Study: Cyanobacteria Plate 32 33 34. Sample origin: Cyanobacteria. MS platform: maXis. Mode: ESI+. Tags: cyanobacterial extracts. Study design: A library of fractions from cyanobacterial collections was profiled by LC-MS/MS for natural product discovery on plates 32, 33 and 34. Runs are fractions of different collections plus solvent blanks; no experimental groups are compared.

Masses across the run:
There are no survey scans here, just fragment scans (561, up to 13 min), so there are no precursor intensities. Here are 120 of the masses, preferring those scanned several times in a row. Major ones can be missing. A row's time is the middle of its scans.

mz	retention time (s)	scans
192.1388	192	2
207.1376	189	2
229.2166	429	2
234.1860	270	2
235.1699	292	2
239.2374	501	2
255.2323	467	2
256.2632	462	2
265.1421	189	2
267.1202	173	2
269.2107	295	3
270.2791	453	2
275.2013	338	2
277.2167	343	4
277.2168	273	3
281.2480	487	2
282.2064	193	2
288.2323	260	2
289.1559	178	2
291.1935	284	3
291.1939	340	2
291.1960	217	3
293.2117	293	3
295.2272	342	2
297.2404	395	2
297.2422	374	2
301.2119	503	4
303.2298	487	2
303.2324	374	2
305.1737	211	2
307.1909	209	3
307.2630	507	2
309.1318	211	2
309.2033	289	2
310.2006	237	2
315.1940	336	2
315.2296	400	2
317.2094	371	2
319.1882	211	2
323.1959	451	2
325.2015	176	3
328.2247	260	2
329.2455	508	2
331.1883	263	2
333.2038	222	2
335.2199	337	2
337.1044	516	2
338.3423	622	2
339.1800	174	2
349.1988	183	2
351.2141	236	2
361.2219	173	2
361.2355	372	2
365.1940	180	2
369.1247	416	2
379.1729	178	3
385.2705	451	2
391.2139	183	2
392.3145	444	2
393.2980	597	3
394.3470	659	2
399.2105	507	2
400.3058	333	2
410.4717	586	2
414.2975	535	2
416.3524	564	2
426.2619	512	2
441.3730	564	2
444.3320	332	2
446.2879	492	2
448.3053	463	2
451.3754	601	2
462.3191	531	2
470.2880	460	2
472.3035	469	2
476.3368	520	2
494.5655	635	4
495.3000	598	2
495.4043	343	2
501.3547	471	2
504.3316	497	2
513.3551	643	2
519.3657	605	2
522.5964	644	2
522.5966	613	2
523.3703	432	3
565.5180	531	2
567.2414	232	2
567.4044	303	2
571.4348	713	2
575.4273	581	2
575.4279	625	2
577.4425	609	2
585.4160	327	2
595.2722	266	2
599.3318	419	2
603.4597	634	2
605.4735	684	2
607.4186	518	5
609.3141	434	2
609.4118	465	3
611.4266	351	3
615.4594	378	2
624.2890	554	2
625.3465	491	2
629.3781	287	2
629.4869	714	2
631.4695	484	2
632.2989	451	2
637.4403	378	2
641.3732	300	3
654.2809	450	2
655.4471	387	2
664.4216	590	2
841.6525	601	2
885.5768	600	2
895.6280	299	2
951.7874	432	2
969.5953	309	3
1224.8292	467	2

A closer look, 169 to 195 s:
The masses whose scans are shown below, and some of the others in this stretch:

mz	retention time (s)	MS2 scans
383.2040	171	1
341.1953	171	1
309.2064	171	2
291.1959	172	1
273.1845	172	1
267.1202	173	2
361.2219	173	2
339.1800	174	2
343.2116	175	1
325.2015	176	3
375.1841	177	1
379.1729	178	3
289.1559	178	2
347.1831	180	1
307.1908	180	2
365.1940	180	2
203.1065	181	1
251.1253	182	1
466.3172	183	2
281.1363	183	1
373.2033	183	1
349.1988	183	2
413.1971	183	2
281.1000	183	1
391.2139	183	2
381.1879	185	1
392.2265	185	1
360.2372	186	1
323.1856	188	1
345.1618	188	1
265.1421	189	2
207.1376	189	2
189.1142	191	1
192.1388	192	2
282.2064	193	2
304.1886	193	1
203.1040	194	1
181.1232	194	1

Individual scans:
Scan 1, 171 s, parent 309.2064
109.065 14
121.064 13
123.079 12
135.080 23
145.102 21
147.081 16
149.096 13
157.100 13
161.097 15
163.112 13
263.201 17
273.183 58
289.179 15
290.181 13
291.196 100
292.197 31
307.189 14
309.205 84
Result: Ion formula C18H29O4+; adduct and structure open. (p = 1.00).
Assigned peaks:
  309.205 = C18H29O4+ precursor
  291.196 = C18H27O3+ (loss of H2O)
  273.183 = C18H25O2+ (loss of 2 H2O)
  263.201 = C17H27O2+ (loss of CH2O2)
  163.112 = C11H15O+
  161.097 = C11H13O+
  157.100 = C12H13+
  149.096 = C10H13O+
  147.081 = C10H11O+
  145.102 = C11H13+
  135.080 = C9H11O+
  109.065 = C7H9O+

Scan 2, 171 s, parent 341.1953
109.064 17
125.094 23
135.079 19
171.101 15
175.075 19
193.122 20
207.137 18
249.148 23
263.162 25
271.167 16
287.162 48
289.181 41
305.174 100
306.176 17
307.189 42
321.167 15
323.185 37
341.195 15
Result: Best ion formula, uncertain: C18H29O6+. (p = 0.80).
Assigned peaks:
  341.195 = C18H29O6+ precursor
  323.185 = C18H27O5+ (loss of H2O)
  305.174 = C18H25O4+ (loss of 2 H2O)
  287.162 = C18H23O3+ (loss of 3 H2O)
  263.162 = C16H23O3+ (loss of C2H6O3)
  249.148 = C15H21O3+ (loss of C3H8O3)
  207.137 = C13H19O2+
  193.122 = C12H17O2+
  175.075 = C11H11O2+
  171.101 = C9H15O3+
  135.079 = C9H11O+
  109.064 = C7H9O+

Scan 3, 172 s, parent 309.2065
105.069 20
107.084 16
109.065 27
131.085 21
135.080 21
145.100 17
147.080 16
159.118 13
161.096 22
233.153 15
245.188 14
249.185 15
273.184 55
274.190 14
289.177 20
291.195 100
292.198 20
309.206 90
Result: Ion formula C18H29O4+; adduct and structure open. (p = 0.99).
Assigned peaks:
  309.206 = C18H29O4+ precursor
  291.195 = C18H27O3+ (loss of H2O)
  273.184 = C18H25O2+ (loss of 2 H2O)
  249.185 = C16H25O2+ (loss of C2H4O2)
  245.188 = C17H25O+ (loss of CH2O2 + H2O)
  233.153 = C15H21O2+ (loss of C3H8O2)
  161.096 = C11H13O+
  147.080 = C10H11O+
  135.080 = C9H11O+
  131.085 = C10H11+
  109.065 = C7H9O+
  105.069 = C8H9+

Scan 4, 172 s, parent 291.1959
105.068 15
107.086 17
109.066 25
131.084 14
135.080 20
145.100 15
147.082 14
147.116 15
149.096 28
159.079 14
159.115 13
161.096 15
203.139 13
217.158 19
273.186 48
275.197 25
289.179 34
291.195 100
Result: Ion formula C18H27O3+; adduct and structure open.

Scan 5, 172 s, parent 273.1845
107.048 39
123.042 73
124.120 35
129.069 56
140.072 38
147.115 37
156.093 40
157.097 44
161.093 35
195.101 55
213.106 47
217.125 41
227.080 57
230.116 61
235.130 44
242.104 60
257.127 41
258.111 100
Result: No confident match or formula.

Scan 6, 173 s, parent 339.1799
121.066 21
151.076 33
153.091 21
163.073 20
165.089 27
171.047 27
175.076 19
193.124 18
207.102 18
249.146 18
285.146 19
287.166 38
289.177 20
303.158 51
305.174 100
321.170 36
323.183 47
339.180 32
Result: C18H27O6+; most likely C18H26O6 as [M+H]+. No structure assigned.

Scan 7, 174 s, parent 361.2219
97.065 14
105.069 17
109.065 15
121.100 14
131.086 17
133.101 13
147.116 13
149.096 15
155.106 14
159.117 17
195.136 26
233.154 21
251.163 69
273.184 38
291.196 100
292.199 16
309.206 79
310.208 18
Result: Best ion formula, uncertain: C18H33O7+. Another ion of the same compound would help confirm this.

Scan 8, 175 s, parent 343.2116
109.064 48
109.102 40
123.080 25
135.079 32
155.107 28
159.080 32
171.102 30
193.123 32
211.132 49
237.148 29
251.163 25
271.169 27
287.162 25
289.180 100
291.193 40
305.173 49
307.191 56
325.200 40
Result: Best ion formula, uncertain: C18H31O6+. (p = 0.87).
Assigned peaks:
  325.200 = C18H29O5+ (loss of H2O)
  307.191 = C18H27O4+ (loss of 2 H2O)
  289.180 = C18H25O3+ (loss of 3 H2O)
  271.169 = C18H23O2+
  251.163 = C15H23O3+ (loss of C3H8O3)
  237.148 = C14H21O3+
  211.132 = C12H19O3+
  193.123 = C12H17O2+
  171.102 = C9H15O3+
  159.080 = C11H11O+
  155.107 = C9H15O2+
  123.080 = C8H11O+
  109.102 = C8H13+
  109.064 = C7H9O+

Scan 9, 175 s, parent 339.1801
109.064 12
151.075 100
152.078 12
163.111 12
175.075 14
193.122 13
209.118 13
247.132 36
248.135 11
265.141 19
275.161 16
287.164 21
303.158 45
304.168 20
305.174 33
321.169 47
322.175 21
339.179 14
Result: Ion formula C18H27O6+; adduct and structure open. (p = 0.99).
Assigned peaks:
  339.179 = C18H27O6+ precursor
  321.169 = C18H25O5+ (loss of H2O)
  304.168 = C18H24O4+•
  303.158 = C18H23O4+ (loss of 2 H2O)
  247.132 = C15H19O3+ (loss of C3H8O3)
  209.118 = C12H17O3+
  193.122 = C12H17O2+
  175.075 = C11H11O2+
  163.111 = C11H15O+
  151.075 = C9H11O2+
  109.064 = C7H9O+

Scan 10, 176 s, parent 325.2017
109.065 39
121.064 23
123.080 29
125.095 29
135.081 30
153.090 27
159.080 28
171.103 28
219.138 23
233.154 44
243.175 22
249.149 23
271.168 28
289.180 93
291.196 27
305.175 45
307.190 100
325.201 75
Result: Best ion formula, uncertain: C18H29O5+. (p = 0.89).
Assigned peaks:
  325.201 = C18H29O5+ precursor
  307.190 = C18H27O4+ (loss of H2O)
  289.180 = C18H25O3+ (loss of 2 H2O)
  271.168 = C18H23O2+ (loss of 3 H2O)
  249.149 = C15H21O3+ (loss of C3H8O2)
  243.175 = C17H23O+
  233.154 = C15H21O2+ (loss of C3H8O3)
  219.138 = C14H19O2+
  171.103 = C9H15O3+
  159.080 = C11H11O+
  153.090 = C9H13O2+
  135.081 = C9H11O+
  125.095 = C8H13O+
  123.080 = C8H11O+
  121.064 = C8H9O+
  109.065 = C7H9O+

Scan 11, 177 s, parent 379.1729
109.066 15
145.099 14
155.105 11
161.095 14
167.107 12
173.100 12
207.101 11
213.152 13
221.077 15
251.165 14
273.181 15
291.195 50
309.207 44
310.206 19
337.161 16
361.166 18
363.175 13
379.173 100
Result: Losses from the precursor: C2H2O to 337.161.

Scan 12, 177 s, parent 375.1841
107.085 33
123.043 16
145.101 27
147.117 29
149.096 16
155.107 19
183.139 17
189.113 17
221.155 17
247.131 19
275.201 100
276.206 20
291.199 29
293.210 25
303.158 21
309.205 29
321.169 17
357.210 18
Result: Low-mass fragments fit 155.107 C9H15O2+, 147.117 C11H15+, 145.101 C11H13+, 107.085 C8H11+.

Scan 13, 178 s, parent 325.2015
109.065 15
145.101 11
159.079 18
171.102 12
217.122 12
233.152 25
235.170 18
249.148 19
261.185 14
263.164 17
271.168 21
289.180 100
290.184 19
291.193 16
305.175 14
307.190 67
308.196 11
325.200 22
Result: Ion formula C18H29O5+; adduct and structure open. (p = 1.00).
Assigned peaks:
  325.200 = C18H29O5+ precursor
  307.190 = C18H27O4+ (loss of H2O)
  289.180 = C18H25O3+ (loss of 2 H2O)
  271.168 = C18H23O2+ (loss of 3 H2O)
  263.164 = C16H23O3+ (loss of C2H6O2)
  261.185 = C17H25O2+ (loss of CH2O2 + H2O)
  249.148 = C15H21O3+ (loss of C3H8O2)
  235.170 = C15H23O2+ (loss of C3H6O3)
  233.152 = C15H21O2+ (loss of C3H8O3)
  171.102 = C9H15O3+
  159.079 = C11H11O+
  145.101 = C11H13+
  109.065 = C7H9O+

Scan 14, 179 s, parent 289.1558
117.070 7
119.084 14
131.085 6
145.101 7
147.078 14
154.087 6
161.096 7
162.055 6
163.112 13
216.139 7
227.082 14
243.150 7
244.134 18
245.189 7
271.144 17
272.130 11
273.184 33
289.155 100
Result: C16H21N2O3+; most likely C16H20N2O3 as [M+H]+. No structure assigned. (p = 0.82).
Assigned peaks:
  289.155 = C16H21N2O3+ precursor
  272.130 = C16H18NO3+ (loss of NH3)
  271.144 = C16H19N2O2+ (loss of H2O)
  244.134 = C15H18NO2+ (loss of CH3NO)
  243.150 = C15H19N2O+ (loss of CH2O2)
  227.082 = C13H11N2O2+
  216.139 = C14H18NO+ (loss of C2H3NO2)
  163.112 = C11H15O+
  162.055 = C9H8NO2+
  161.096 = C11H13O+
  154.087 = C8H12NO2+
  145.101 = C11H13+
  131.085 = C10H11+
  119.084 = C9H11+
  117.070 = C9H9+

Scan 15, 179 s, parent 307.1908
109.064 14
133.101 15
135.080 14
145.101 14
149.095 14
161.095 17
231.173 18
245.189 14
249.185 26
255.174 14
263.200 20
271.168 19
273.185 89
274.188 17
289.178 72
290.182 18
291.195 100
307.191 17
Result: Ion formula C18H27O4+; adduct and structure open. (p = 1.00).
Assigned peaks:
  307.191 = C18H27O4+ precursor
  289.178 = C18H25O3+ (loss of H2O)
  271.168 = C18H23O2+ (loss of 2 H2O)
  263.200 = C17H27O2+ (loss of CO2)
  249.185 = C16H25O2+ (loss of C2H2O2)
  245.189 = C17H25O+ (loss of CH2O3)
  231.173 = C16H23O+ (loss of C2H4O3)
  149.095 = C10H13O+
  145.101 = C11H13+
  135.080 = C9H11O+
  133.101 = C10H13+
  109.064 = C7H9O+

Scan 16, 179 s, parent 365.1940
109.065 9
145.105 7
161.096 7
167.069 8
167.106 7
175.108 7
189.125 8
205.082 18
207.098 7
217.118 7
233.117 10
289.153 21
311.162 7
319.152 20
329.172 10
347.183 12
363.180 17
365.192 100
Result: Losses from the precursor: H2O to 347.183, 2 H2O to 329.172, C2H6O to 319.152, 3 H2O to 311.162. Low-mass fragments fit 109.065 C7H9O+.

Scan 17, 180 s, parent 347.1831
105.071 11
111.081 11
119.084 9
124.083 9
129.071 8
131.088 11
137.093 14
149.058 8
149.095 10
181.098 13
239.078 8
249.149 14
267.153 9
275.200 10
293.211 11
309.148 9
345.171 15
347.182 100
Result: Ion formula C18H28NaO5+; adduct and structure open. Another ion of the same compound would help confirm this.

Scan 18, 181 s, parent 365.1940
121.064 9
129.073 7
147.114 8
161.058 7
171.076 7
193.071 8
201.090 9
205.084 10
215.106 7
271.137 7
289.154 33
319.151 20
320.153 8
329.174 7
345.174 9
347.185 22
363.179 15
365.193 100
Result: Losses from the precursor: C2H6O to 319.151.

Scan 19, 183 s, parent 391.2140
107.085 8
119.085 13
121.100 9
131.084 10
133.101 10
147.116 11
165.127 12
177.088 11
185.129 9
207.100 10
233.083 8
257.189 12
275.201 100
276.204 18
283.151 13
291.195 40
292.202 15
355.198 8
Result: Low-mass fragments fit 133.101 C10H13+, 121.100 C9H13+, 119.085 C9H11+.

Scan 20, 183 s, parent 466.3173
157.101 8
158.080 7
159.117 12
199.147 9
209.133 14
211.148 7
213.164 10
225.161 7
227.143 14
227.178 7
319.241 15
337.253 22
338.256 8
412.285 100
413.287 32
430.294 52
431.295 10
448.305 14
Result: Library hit: glycocholic acid; C26H43NO6; [M+H]+; C(=O)(CCC(C)C1CCC2C3C(O)CC4CC(O)CCC4(C)C3CC(O)C12C)NCC(=O)O. Class: Steroids and steroid derivatives.
Assigned peaks:
  448.305 = C26H42NO5+ (loss of H2O)
  430.294 = C26H40NO4+ (loss of 2 H2O)
  412.285 = C26H38NO3+ (loss of 3 H2O)
  337.253 = C24H33O+
  319.241 = C24H31+
  227.178 = C17H23+
  227.143 = C16H19O+
  213.164 = C16H21+
  211.148 = C16H19+
  209.133 = C16H17+
  199.147 = C15H19+
  159.117 = C12H15+
  158.080 = C7H12NO3+ (piece *C(C)CCC(=O)NCC(=O)O)
  157.101 = C12H13+

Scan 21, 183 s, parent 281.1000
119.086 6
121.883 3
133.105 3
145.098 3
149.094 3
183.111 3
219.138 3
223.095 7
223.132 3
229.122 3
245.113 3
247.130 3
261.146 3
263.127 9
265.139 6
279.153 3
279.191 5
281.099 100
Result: Best ion formula, uncertain: C10H21N2O3S2+. The call may need more than this one scan.

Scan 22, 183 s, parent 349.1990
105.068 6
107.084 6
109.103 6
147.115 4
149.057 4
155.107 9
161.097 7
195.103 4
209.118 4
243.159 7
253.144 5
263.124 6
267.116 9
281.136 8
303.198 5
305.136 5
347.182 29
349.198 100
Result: Ion formula C20H29O5+; adduct and structure open. A better scan would help confirm this.

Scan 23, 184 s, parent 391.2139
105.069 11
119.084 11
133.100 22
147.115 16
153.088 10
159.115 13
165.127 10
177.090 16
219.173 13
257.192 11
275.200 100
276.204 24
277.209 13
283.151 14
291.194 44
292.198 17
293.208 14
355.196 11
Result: Low-mass fragments fit 105.069 C8H9+.

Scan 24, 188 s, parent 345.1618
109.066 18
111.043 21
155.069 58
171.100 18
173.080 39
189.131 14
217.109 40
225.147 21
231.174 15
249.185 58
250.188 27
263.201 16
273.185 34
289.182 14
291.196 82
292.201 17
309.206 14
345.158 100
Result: No confident match or formula.

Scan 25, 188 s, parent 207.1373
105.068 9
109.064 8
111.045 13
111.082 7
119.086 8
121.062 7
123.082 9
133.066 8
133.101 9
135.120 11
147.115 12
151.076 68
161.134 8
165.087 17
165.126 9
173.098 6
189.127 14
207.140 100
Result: Losses from the precursor: H2O to 189.127, C2H2O to 165.126, C2H4O2 to 147.115. Candidate ion formulas, none certain: C13H19O2+ 0.76. Assuming C13H19O2+: assigned ions: 189.127 C13H17O+, 151.076 C9H11O2+, 133.101 C10H13+, 133.066 C9H9O+, 119.086 C9H11+, 109.064 C7H9O+.

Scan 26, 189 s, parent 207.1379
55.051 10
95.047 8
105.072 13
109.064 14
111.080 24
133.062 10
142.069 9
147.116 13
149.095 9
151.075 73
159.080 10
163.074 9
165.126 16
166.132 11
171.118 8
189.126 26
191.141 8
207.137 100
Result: C13H19O2+; most likely C13H18O2 as [M+H]+. No structure assigned. A better scan would help confirm this. (p = 0.86).
Assigned peaks:
  207.137 = C13H19O2+ precursor
  189.126 = C13H17O+ (loss of H2O)
  171.118 = C13H15+ (loss of 2 H2O)
  159.080 = C11H11O+
  151.075 = C9H11O2+ (loss of C4H8)
  147.116 = C11H15+ (loss of C2H4O2)
  111.080 = C7H11O+ (loss of C6H8O)
  109.064 = C7H9O+ (loss of C6H10O)

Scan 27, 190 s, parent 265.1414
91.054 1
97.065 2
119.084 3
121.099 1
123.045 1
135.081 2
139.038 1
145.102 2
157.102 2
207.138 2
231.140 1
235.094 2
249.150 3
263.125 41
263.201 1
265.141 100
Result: Best ion formula, uncertain: C13H22NaO4+.

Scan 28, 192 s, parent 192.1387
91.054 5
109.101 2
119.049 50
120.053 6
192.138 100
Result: Ion formula C12H18NO+; adduct and structure open. (p = 1.00). Likely class: Benzene and substituted derivatives.
Assigned peaks:
  192.138 = C12H18NO+ precursor
  119.049 = C8H7O+ (loss of C4H11N)
  109.101 = C8H13+ (loss of C4H5NO)
  91.054 = C7H7+

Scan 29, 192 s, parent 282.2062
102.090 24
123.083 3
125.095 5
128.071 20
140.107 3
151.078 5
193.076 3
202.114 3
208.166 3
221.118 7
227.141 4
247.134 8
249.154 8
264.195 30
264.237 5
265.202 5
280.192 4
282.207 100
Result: Likely CC=CCCCCC(=O)C(C)C(=O)N1CCCC1CO (C16H27NO3, [M+H]+). (p = 0.77).
Possible structures for C16H27NO3 [M+H]+ (probability):
  CC=CCCCCC(=O)C(C)C(=O)N1CCCC1CO 0.77
  Scalusamide B, CCCC=CCCC(=O)C(C)C(=O)N1CCCC1CO 0.20
  none of these 0.03
Assigned peaks:
  282.207 = C16H28NO3+ precursor
  265.202 = C16H27NO2+•
  264.195 = C16H26NO2+ (loss of H2O)
  140.107 = C8H14NO+
  128.071 = C6H10NO2+ (piece *C(=O)N1CCCC1CO)
  125.095 = C8H13O+ (piece *C(=O)CCCCC=CC)
  102.090 = C5H12NO+ (piece *N1CCCC1CO)

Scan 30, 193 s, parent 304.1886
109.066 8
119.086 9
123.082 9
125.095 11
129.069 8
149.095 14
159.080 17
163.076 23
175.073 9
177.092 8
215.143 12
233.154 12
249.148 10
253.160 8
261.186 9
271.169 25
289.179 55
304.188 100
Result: Elutes with scan 29, and the two masses fit one molecule, C16H27NO3, as [M+H]+ there and [M+Na]+ here. That would make the ion C16H27NNaO3+.
Assigned peaks:
  304.188 = C16H27NNaO3+ precursor
  249.148 = C15H21O3+
  233.154 = C15H21O2+
  215.143 = C15H19O+
  175.073 = C9H12NaO2+
  163.076 = C10H11O2+
  159.080 = C11H11O+
  149.095 = C10H13O+
  129.069 = C10H9+
  119.086 = C9H11+
  109.066 = C7H9O+

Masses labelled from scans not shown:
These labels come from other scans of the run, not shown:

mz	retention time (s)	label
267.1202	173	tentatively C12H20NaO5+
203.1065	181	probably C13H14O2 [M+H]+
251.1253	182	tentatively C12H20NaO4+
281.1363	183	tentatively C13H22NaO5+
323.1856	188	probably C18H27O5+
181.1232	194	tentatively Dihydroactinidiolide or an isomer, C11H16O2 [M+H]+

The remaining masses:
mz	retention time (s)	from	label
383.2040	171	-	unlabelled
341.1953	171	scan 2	tentatively C18H29O6+
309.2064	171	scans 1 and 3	C18H29O4+
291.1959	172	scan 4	probably C18H27O3+
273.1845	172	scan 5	unlabelled
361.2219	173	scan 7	tentatively C18H33O7+
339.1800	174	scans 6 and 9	probably C18H26O6 [M+H]+
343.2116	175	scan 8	tentatively C18H31O6+
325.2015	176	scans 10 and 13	tentatively C18H29O5+
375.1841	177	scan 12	unlabelled
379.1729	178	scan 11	unlabelled
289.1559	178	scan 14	probably C16H20N2O3 [M+H]+
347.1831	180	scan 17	probably C18H28NaO5+
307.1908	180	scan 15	C18H27O4+
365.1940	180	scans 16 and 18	unlabelled
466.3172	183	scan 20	putatively glycocholic acid, C26H43NO6 [M+H]+
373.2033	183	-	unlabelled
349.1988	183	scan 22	probably C20H29O5+
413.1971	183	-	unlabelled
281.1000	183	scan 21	tentatively C10H21N2O3S2+
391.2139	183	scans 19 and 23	unlabelled
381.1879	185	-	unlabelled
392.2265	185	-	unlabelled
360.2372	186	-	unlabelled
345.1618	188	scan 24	unlabelled
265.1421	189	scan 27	tentatively C13H22NaO4+
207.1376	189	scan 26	probably C13H18O2 [M+H]+
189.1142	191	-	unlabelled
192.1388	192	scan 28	C12H18NO+
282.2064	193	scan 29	likely CC=CCCCCC(=O)C(C)C(=O)N1CCCC1CO, C16H27NO3 [M+H]+
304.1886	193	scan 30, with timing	probably [M+Na]+ of the molecule that gives 282.2064 (likely CC=CCCCCC(=O)C(C)C(=O)N1CCCC1CO)
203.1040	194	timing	probably [M+Na]+ of the molecule that gives 181.1232 (tentatively Dihydroactinidiolide or an isomer)

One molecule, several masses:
- At 193 s, 2 masses probably come from one molecule, likely CC=CCCCCC(=O)C(C)C(=O)N1CCCC1CO (C16H27NO3): 282.2064 [M+H]+ and 304.1886 [M+Na]+.
- At 194 s, 2 masses probably come from one molecule, tentatively Dihydroactinidiolide or an isomer (C11H16O2): 181.1232 [M+H]+ and 203.1040 [M+Na]+.